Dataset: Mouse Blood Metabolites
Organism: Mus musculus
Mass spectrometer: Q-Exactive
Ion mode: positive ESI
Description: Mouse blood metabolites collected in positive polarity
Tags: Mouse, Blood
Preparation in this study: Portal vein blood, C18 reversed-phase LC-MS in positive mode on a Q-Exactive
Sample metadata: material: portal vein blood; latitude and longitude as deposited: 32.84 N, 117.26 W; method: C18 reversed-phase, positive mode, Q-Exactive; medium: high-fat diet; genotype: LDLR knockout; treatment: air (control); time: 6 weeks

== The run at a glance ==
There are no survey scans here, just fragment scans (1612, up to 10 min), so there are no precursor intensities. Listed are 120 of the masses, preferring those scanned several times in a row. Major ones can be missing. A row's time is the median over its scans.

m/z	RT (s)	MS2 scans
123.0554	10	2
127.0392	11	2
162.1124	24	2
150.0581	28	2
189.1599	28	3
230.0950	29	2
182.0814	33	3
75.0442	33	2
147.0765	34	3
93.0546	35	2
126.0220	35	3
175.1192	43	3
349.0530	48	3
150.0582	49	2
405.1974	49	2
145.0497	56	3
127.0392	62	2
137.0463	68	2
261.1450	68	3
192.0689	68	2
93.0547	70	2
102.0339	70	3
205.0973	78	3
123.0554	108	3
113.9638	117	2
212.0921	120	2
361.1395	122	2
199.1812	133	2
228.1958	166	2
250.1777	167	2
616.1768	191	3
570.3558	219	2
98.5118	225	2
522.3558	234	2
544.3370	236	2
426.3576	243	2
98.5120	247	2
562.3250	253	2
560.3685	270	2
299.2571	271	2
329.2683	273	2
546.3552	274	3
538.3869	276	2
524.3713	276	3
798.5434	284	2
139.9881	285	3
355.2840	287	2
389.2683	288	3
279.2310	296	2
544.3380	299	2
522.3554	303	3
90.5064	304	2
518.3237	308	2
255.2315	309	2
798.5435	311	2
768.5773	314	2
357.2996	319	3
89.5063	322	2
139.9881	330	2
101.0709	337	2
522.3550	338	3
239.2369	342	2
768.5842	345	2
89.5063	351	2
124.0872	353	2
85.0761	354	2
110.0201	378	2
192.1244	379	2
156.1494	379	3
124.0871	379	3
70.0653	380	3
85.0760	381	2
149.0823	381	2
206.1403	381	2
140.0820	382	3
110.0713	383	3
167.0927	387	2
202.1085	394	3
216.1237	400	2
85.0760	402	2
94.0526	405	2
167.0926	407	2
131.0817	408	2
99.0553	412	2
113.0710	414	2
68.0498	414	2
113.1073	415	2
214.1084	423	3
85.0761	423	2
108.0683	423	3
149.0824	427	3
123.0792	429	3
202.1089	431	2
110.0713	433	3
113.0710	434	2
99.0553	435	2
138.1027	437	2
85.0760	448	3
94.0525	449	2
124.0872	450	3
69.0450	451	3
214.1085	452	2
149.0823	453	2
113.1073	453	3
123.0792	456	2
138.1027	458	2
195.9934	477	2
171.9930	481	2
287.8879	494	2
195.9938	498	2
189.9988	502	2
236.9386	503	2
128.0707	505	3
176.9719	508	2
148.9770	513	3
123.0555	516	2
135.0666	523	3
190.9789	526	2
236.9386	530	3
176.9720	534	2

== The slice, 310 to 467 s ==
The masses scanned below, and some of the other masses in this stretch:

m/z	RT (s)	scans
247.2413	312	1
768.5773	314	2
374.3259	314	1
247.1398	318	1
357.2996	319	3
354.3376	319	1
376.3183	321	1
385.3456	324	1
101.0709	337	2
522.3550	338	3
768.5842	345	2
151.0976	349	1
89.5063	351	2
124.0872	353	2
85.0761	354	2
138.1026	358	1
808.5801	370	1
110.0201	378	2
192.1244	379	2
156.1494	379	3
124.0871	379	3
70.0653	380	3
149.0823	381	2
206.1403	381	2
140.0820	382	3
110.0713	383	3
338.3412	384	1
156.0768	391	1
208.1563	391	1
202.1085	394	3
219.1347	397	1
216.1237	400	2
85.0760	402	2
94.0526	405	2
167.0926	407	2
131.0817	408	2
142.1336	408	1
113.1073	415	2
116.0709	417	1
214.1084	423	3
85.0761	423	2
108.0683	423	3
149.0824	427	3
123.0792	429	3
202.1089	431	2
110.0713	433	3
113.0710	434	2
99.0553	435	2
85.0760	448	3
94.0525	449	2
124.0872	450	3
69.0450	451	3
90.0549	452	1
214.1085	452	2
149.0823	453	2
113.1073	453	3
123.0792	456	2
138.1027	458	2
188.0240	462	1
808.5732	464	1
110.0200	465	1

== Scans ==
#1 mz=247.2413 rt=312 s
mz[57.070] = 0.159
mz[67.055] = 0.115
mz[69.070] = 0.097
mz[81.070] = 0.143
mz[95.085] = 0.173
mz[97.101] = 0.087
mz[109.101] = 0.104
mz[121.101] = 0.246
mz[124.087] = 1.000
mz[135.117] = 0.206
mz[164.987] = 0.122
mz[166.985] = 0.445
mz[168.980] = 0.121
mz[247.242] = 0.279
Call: Best ion formula, uncertain: C18H31+. Much of the strong signal is not assigned to this ion.

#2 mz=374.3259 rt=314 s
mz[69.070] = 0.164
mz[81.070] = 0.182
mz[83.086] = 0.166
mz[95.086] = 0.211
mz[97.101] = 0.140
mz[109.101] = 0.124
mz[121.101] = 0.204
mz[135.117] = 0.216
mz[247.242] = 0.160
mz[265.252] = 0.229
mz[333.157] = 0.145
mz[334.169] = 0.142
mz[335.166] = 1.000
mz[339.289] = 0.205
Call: The ion is C21H44NO4+. Confidence 1.00. Likely class: Glycerolipids.
Peak formulas, by exact mass: m/z 339.289 C21H39O3+ (H2O + NH3 lost); m/z 265.252 C18H33O+; m/z 247.242 C18H31+; m/z 135.117 C10H15+; m/z 121.101 C9H13+; m/z 109.101 C8H13+; m/z 97.101 C7H13+; m/z 95.086 C7H11+; m/z 83.086 C6H11+; m/z 81.070 C6H9+; m/z 69.070 C5H9+

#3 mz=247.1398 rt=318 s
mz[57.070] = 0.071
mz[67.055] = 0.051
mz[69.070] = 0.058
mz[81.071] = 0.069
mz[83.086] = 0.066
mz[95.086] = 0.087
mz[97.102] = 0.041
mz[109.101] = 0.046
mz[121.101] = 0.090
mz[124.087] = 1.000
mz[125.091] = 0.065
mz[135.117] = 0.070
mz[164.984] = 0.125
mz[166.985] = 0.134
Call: Low-mass fragments fit 121.101 C9H13+, 95.086 C7H11+. Formula candidates: C9H19N4O4+ 0.17. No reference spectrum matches.

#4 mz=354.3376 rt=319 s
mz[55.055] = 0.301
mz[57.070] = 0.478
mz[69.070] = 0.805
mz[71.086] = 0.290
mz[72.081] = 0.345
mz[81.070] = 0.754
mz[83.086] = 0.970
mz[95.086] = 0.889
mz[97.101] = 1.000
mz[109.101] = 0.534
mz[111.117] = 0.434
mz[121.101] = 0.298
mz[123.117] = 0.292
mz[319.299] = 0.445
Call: Best ion formula, uncertain: C22H44NO2+. This scan alone may not settle the call. Confidence 0.85.
Peak formulas, by exact mass: m/z 319.299 C22H39O+ (H2O + NH3 lost); m/z 123.117 C9H15+; m/z 121.101 C9H13+; m/z 111.117 C8H15+; m/z 109.101 C8H13+; m/z 97.101 C7H13+; m/z 95.086 C7H11+; m/z 83.086 C6H11+; m/z 81.070 C6H9+; m/z 72.081 C4H10N+; m/z 71.086 C5H11+; m/z 69.070 C5H9+; m/z 57.070 C4H9+; m/z 55.055 C4H7+

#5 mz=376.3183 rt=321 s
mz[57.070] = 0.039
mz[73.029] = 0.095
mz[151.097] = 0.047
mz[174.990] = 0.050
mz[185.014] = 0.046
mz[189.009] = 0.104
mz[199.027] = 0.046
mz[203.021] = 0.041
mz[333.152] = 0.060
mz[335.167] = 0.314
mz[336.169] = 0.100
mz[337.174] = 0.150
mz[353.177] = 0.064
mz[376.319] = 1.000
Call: The ion is C22H43NNaO2+. Another ion of the same compound would help confirm this.

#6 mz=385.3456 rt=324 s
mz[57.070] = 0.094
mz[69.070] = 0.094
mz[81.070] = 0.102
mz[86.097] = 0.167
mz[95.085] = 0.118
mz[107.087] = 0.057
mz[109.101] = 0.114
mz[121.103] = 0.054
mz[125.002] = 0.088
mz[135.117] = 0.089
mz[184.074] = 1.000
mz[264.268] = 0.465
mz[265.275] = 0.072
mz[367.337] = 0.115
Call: Neutral losses: H2O to 367.337. Low-mass fragments fit 135.117 C10H15+, 109.101 C8H13+, 95.085 C7H11+, 86.097 C5H12N+, 81.070 C6H9+, 69.070 C5H9+, 57.070 C4H9+. Formula: undetermined. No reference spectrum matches.

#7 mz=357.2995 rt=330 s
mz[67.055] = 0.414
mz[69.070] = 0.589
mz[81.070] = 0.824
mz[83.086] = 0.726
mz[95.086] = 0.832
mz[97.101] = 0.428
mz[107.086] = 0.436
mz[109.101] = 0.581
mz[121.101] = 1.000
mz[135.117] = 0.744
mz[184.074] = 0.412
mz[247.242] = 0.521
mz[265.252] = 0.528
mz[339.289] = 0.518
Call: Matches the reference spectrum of MG 18:1: C21H40O4, ion [M+H]+. Compound class: monoacylglycerol.
Peak formulas, by exact mass: m/z 339.289 C21H39O3+ (H2O lost); m/z 265.252 C18H33O+ (C3H8O3 lost); m/z 247.242 C18H31+; m/z 135.117 C10H15+; m/z 121.101 C9H13+; m/z 109.101 C8H13+; m/z 107.086 C8H11+; m/z 97.101 C7H13+; m/z 95.086 C7H11+; m/z 83.086 C6H11+; m/z 81.070 C6H9+; m/z 69.070 C5H9+; m/z 67.055 C5H7+

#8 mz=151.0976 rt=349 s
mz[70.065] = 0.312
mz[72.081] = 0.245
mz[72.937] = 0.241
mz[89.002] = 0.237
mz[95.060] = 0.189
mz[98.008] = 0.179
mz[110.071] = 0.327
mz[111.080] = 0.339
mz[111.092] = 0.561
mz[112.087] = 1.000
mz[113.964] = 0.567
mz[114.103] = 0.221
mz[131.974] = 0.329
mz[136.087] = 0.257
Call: Best ion formula, uncertain: C7H11N4+. Confidence 0.52.
Peak formulas, by exact mass: m/z 112.087 C5H10N3+ (C2HN lost); m/z 111.092 C6H11N2+ (CN2 lost); m/z 110.071 C5H8N3+ (C2H3N lost); m/z 95.060 C5H7N2+ (C2H4N2 lost); m/z 70.065 C4H8N+ (C3H3N3 lost)

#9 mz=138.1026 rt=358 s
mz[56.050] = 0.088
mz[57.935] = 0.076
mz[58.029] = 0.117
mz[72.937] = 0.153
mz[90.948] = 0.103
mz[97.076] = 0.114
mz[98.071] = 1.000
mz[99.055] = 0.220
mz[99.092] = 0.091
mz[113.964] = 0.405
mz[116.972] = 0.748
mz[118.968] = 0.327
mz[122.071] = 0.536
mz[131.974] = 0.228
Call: The ion is C7H12N3+. Much of the strong signal is not assigned to this ion.

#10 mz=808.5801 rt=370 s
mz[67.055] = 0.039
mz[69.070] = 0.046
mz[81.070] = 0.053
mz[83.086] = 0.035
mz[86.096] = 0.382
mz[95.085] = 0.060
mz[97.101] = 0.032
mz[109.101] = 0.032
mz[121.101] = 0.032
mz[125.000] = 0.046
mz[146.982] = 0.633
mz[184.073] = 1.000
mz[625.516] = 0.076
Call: Best ion formula, uncertain: C44H84NNaO8P+. Confidence 0.52.
Peak formulas, by exact mass: m/z 146.982 C2H5NaO4P+; m/z 95.085 C7H11+; m/z 86.096 C5H12N+; m/z 81.070 C6H9+; m/z 69.070 C5H9+

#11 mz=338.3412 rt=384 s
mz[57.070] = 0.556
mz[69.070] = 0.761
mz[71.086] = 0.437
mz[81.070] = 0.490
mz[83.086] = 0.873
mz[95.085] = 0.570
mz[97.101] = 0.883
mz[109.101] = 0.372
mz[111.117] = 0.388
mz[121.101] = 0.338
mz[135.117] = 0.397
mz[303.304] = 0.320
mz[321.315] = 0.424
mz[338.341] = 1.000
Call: Ion C22H44NO+, likely [M+H]+ of C22H43NO; structure open. Confidence 0.94. Likely class: Fatty Acyls.
Peak formulas, by exact mass: m/z 338.341 C22H44NO+ precursor; m/z 321.315 C22H41O+ (NH3 lost); m/z 303.304 C22H39+ (H2O + NH3 lost); m/z 135.117 C10H15+; m/z 121.101 C9H13+; m/z 111.117 C8H15+; m/z 109.101 C8H13+; m/z 97.101 C7H13+; m/z 95.085 C7H11+; m/z 83.086 C6H11+; m/z 81.070 C6H9+; m/z 71.086 C5H11+; m/z 69.070 C5H9+; m/z 57.070 C4H9+

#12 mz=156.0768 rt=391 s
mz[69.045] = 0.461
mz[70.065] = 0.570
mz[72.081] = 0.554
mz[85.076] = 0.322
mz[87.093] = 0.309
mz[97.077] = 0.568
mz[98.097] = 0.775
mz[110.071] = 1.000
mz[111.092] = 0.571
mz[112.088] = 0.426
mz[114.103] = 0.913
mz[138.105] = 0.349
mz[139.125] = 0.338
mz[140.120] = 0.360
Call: [M+H]+ of C6H9N3O2; best candidate, uncertain: histidine, NC(Cc1c[nH]cn1)C(=O)O.

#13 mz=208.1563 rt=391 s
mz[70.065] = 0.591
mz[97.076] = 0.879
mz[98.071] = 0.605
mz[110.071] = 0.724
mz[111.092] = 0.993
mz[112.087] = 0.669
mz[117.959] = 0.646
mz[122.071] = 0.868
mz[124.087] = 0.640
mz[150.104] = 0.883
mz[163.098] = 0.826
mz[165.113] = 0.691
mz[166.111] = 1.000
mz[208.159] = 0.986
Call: Neutral losses: C2H7N to 163.098. Low-mass fragments fit 111.092 C6H11N2+, 97.076 C5H9N2+. Formula: undetermined. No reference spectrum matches.

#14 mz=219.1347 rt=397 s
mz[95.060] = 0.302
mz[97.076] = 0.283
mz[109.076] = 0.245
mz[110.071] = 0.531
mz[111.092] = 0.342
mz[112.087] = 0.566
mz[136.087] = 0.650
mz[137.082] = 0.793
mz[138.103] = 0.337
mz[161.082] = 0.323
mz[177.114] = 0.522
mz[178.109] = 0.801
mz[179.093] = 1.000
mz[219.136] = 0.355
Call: The ion is C10H15N6+. Confidence 0.97.
Peak formulas, by exact mass: m/z 219.136 C10H15N6+ precursor; m/z 178.109 C8H12N5+ (C2H3N lost); m/z 161.082 C8H9N4+ (C2H6N2 lost); m/z 138.103 C7H12N3+ (C3H3N3 lost); m/z 137.082 C6H9N4+ (C4H6N2 lost); m/z 136.087 C7H10N3+ (C3H5N3 lost); m/z 112.087 C5H10N3+ (C5H5N3 lost); m/z 111.092 C6H11N2+ (C4H4N4 lost); m/z 110.071 C5H8N3+ (C5H7N3 lost); m/z 109.076 C6H9N2+ (C4H6N4 lost); m/z 97.076 C5H9N2+ (C5H6N4 lost); m/z 95.060 C5H7N2+ (C5H8N4 lost)

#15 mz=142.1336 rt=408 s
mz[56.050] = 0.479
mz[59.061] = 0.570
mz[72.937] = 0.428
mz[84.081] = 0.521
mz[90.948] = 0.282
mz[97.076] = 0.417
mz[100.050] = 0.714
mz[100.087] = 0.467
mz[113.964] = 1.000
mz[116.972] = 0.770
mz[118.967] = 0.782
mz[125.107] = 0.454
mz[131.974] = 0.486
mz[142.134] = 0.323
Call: The ion is C7H16N3+. Much of the strong signal is not assigned to this ion.

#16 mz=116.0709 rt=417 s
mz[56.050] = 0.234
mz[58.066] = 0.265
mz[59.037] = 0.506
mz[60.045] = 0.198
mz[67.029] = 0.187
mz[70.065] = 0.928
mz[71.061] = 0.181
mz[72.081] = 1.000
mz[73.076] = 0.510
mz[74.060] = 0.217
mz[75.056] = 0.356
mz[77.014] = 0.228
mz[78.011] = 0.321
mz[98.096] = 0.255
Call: [M+H]+ of C5H9NO2, probably Proline, O=C(O)C1CCCN1. Confidence 0.70.
Peak formulas, by exact mass: m/z 74.060 C3H8NO+ (C2H2O lost); m/z 72.081 C4H10N+ (CO2 lost); m/z 70.065 C4H8N+ pyrrolinium (proline/pyrrolidine immonium); m/z 60.045 C2H6NO+ (C3H4O lost); m/z 58.066 C3H8N+ (C2H2O2 lost); m/z 56.050 C3H6N+ (C2H4O2 lost)
Structure candidates for C5H9NO2 [M+H]+, most likely first: Proline, O=C(O)C1CCCN1 (0.70); 2-(prop-1-enylamino)acetic acid, CC=CNCC(=O)O (0.05); other (0.25)

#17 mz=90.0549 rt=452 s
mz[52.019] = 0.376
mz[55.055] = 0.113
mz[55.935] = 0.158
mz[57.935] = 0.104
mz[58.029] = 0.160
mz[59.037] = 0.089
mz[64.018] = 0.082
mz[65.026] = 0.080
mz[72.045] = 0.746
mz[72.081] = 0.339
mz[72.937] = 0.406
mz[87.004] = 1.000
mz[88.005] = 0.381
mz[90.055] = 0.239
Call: Ion C3H8NO2+, likely [M+H]+ of C3H7NO2; structure open. Much of the strong signal is not assigned to this ion.

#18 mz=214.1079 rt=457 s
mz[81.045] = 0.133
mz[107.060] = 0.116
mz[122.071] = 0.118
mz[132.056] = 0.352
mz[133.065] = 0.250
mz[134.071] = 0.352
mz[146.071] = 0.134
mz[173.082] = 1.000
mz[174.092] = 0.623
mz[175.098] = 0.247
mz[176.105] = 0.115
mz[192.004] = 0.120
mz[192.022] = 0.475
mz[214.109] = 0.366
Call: The ion is C11H12N5+. This scan alone may not settle the call. Confidence 0.93.
Peak formulas, by exact mass: m/z 214.109 C11H12N5+ precursor; m/z 173.082 C9H9N4+ (C2H3N lost); m/z 146.071 C8H8N3+ (C3H4N2 lost); m/z 134.071 C7H8N3+ (C4H4N2 lost); m/z 132.056 C7H6N3+ (C4H6N2 lost); m/z 122.071 C6H8N3+ (C5H4N2 lost); m/z 107.060 C6H7N2+ (C5H5N3 lost); m/z 81.045 C4H5N2+ (C7H7N3 lost)

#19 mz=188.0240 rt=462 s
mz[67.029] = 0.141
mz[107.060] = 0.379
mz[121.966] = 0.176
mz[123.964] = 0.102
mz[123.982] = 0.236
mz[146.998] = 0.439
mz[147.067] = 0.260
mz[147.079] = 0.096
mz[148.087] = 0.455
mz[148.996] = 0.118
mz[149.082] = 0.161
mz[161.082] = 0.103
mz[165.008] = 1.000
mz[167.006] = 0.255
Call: Probably not a sample metabolite as such: iron adduct ion, FeC5H12N2O2+. Confidence 0.65.

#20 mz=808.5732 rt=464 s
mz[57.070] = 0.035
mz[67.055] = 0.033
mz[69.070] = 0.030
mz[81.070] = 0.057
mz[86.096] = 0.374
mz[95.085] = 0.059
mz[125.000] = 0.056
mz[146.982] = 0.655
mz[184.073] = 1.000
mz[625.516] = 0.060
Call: Low-mass fragments fit 95.085 C7H11+, 86.096 C5H12N+, 81.070 C6H9+. Formula: undetermined. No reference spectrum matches.

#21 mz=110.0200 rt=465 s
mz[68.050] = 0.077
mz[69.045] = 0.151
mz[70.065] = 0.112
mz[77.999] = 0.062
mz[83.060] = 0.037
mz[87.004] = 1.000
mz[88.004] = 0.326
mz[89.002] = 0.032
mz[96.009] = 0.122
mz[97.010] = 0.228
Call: Formula: undetermined. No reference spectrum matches.

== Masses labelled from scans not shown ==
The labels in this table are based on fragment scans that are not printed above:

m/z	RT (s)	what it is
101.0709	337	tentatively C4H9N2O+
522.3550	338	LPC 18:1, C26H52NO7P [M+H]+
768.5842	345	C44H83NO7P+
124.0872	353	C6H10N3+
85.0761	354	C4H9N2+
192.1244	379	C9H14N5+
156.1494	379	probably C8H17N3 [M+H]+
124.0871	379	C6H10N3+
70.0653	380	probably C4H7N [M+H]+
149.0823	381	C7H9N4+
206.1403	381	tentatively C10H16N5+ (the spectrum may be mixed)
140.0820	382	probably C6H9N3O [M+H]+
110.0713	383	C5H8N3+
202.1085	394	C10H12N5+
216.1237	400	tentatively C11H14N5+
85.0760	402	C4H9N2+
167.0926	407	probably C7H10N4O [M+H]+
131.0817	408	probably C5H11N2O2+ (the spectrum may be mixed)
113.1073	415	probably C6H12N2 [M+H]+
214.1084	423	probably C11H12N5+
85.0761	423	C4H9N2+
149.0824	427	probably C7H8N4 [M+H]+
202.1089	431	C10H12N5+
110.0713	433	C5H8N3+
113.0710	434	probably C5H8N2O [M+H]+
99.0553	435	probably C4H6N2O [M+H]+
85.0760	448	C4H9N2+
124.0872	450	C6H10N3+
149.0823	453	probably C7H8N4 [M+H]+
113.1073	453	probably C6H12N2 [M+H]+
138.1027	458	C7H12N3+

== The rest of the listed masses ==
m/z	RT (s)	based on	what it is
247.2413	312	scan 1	tentatively C18H31+ (the spectrum may be mixed)
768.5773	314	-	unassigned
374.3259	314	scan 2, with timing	probably [M+NH4]+ of the molecule that gives 357.2996 (putatively MG 18:1)
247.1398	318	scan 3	unassigned
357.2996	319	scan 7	putatively MG 18:1, C21H40O4 [M+H]+
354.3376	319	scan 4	tentatively C22H44NO2+
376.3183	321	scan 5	probably C22H43NNaO2+
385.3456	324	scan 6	unassigned
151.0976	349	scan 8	tentatively C7H11N4+
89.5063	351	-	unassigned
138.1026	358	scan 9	probably C7H12N3+ (the spectrum may be mixed)
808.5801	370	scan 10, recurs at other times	tentatively C44H84NNaO8P+ (perhaps background, or a peak's tail)
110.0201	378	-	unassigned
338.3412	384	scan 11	probably C22H43NO [M+H]+
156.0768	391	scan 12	tentatively histidine, C6H9N3O2 [M+H]+
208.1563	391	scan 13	unassigned
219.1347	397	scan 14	C10H15N6+
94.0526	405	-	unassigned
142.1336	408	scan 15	probably C7H16N3+ (the spectrum may be mixed)
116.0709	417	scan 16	likely Proline, C5H9NO2 [M+H]+
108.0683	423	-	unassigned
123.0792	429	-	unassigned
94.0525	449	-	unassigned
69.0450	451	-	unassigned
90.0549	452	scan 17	probably C3H7NO2 [M+H]+ (the spectrum may be mixed)
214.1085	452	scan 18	probably C11H12N5+
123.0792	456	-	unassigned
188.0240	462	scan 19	probably an iron adduct ion
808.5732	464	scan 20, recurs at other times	unassigned (perhaps background, or a peak's tail)
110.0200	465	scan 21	unassigned

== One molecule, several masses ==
- At 319 s, 2 masses probably come from one molecule, putatively MG 18:1 (C21H40O4): 357.2996 [M+H]+ and 374.3259 [M+NH4]+.